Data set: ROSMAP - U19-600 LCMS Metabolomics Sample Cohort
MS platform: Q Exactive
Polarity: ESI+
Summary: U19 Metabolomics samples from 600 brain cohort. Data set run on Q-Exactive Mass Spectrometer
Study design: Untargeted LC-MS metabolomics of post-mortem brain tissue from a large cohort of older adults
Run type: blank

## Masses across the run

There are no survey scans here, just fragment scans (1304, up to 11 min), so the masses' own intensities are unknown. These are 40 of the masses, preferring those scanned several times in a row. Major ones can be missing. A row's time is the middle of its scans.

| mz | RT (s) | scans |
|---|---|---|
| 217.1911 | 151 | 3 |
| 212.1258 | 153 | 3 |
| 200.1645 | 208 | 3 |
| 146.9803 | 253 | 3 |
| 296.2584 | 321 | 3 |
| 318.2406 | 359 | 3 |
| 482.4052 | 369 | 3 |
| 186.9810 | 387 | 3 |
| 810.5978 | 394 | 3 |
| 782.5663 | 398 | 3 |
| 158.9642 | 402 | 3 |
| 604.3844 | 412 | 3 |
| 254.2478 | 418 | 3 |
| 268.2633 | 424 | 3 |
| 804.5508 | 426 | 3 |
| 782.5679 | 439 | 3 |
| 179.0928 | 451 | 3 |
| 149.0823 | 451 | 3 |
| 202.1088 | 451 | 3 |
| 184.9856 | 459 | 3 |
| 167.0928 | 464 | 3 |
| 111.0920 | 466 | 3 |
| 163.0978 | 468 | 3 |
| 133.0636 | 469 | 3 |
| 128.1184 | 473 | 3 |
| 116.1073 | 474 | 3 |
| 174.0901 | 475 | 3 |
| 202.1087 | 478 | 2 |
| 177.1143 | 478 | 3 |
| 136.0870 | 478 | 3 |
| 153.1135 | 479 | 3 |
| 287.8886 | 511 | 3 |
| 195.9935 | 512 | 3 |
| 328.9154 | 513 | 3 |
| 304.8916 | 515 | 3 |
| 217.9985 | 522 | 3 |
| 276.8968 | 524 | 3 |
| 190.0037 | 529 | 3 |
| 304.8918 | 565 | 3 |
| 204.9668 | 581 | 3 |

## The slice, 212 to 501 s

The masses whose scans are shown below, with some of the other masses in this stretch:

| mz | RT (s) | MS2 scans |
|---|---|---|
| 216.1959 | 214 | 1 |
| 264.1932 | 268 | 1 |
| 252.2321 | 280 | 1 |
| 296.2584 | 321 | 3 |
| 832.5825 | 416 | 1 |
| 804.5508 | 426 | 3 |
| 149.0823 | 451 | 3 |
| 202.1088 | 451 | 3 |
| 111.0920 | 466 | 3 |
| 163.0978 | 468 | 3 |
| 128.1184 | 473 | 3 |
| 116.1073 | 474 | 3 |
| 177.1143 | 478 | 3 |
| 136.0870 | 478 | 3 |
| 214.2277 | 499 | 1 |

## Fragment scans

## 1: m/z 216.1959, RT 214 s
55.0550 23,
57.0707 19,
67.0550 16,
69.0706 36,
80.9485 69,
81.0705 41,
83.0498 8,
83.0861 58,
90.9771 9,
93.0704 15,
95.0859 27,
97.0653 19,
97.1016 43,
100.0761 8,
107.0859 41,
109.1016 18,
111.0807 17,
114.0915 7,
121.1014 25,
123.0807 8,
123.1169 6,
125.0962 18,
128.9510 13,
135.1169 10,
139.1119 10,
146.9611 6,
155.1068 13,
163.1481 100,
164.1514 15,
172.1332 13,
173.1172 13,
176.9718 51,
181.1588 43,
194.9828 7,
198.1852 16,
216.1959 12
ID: Ion formula C12H26NO2+; adduct and structure open. Estimated probability 1.00.
Chance of each structure for C12H25NO2 [M+H]+: 0.15 12-hydroxydodecanamide, NC(=O)CCCCCCCCCCCO; 0.07 3-hydroxydodecanamide, CCCCCCCCCC(O)CC(N)=O; 0.78 something else
Peak formulas, by exact mass: m/z 216.1959 C12H26NO2+ (precursor); m/z 198.1852 C12H24NO+ loss of H2O; m/z 181.1588 C12H21O+ loss of H2O + NH3; m/z 172.1332 C9H18NO2+ loss of C3H8; m/z 163.1481 C12H19+ loss of 2 H2O + NH3; m/z 139.1119 C9H15O+; m/z 135.1169 C10H15+; m/z 123.1169 C9H15+; m/z 121.1014 C9H13+; m/z 114.0915 C6H12NO+; m/z 111.0807 C7H11O+; m/z 109.1016 C8H13+; m/z 107.0859 C8H11+; m/z 100.0761 C5H10NO+; m/z 97.1016 C7H13+; m/z 97.0653 C6H9O+; m/z 95.0859 C7H11+; m/z 93.0704 C7H9+; m/z 83.0861 C6H11+; m/z 83.0498 C5H7O+; m/z 81.0705 C6H9+; m/z 69.0706 C5H9+; m/z 67.0550 C5H7+; m/z 57.0707 C4H9+; m/z 55.0550 C4H7+

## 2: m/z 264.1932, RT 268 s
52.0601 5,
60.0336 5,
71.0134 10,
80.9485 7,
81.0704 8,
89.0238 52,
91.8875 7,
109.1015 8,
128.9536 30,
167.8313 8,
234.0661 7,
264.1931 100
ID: Ion formula C14H27NNaO2+; adduct and structure open. This ion alone may not settle the call. Estimated probability 0.98.
Peak formulas, by exact mass: m/z 264.1931 C14H27NNaO2+ (precursor); m/z 109.1015 C8H13+; m/z 81.0704 C6H9+; m/z 71.0134 C3H3O2+

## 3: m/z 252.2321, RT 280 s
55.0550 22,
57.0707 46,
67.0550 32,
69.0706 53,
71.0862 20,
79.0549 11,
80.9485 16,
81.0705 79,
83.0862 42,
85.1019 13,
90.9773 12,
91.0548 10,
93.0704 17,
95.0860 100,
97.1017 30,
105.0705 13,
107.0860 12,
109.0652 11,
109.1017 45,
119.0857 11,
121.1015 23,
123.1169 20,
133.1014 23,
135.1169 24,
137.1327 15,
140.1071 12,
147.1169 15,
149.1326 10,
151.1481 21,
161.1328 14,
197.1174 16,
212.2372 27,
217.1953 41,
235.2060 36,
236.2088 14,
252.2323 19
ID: Ion formula C16H30NO+; adduct and structure open. Estimated probability 1.00.
Peak formulas, by exact mass: m/z 252.2323 C16H30NO+ (precursor); m/z 235.2060 C16H27O+ loss of NH3; m/z 217.1953 C16H25+ loss of H2O + NH3; m/z 151.1481 C11H19+; m/z 149.1326 C11H17+; m/z 140.1071 C8H14NO+; m/z 137.1327 C10H17+; m/z 135.1169 C10H15+; m/z 133.1014 C10H13+; m/z 123.1169 C9H15+; m/z 121.1015 C9H13+; m/z 119.0857 C9H11+; m/z 109.1017 C8H13+; m/z 109.0652 C7H9O+; m/z 107.0860 C8H11+; m/z 105.0705 C8H9+; m/z 97.1017 C7H13+; m/z 95.0860 C7H11+; m/z 93.0704 C7H9+; m/z 91.0548 C7H7+; m/z 85.1019 C6H13+; m/z 83.0862 C6H11+; m/z 81.0705 C6H9+; m/z 79.0549 C6H7+; m/z 71.0862 C5H11+; m/z 69.0706 C5H9+; m/z 67.0550 C5H7+; m/z 57.0707 C4H9+; m/z 55.0550 C4H7+

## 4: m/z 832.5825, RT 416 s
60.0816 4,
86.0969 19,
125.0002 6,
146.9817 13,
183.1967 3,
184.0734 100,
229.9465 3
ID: Ion formula C46H84NNaO8P+; adduct and structure open. Estimated probability 0.97. Likely class: Glycerophospholipids. This ion alone may not settle the call.
Peak formulas, by exact mass: m/z 146.9817 C2H5NaO4P+; m/z 86.0969 C5H12N+; m/z 60.0816 C3H10N+

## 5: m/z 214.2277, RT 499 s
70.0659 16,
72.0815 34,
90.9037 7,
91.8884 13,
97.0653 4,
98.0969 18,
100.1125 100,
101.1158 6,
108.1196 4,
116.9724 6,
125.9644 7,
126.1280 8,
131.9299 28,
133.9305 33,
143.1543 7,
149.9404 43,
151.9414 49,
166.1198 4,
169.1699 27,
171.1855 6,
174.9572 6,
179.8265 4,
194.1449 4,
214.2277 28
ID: C12H28N3+; most likely C12H27N3 as [M+H]+. No structure assigned. Estimated probability 0.91.
Peak formulas, by exact mass: m/z 214.2277 C12H28N3+ (precursor); m/z 171.1855 C10H23N2+ loss of C2H5N; m/z 169.1699 C10H21N2+ loss of C2H7N; m/z 143.1543 C8H19N2+ loss of C4H9N; m/z 126.1280 C8H16N+ loss of C4H12N2; m/z 100.1125 C6H14N+; m/z 98.0969 C6H12N+; m/z 72.0815 C4H10N+; m/z 70.0659 C4H8N+

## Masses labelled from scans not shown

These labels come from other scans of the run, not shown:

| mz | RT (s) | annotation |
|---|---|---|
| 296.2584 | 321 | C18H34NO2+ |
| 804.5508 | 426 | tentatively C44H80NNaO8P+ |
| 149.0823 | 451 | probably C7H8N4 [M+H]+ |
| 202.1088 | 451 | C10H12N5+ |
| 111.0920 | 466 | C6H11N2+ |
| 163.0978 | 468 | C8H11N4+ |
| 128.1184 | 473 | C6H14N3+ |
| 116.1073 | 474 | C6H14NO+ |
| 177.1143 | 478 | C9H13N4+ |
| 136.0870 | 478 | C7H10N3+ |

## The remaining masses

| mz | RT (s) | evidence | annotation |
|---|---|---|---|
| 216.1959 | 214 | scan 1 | C12H26NO2+ |
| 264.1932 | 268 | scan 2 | probably C14H27NNaO2+ |
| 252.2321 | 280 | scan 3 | C16H30NO+ |
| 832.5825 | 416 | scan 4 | probably C46H84NNaO8P+ |
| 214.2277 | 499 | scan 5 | probably C12H27N3 [M+H]+ |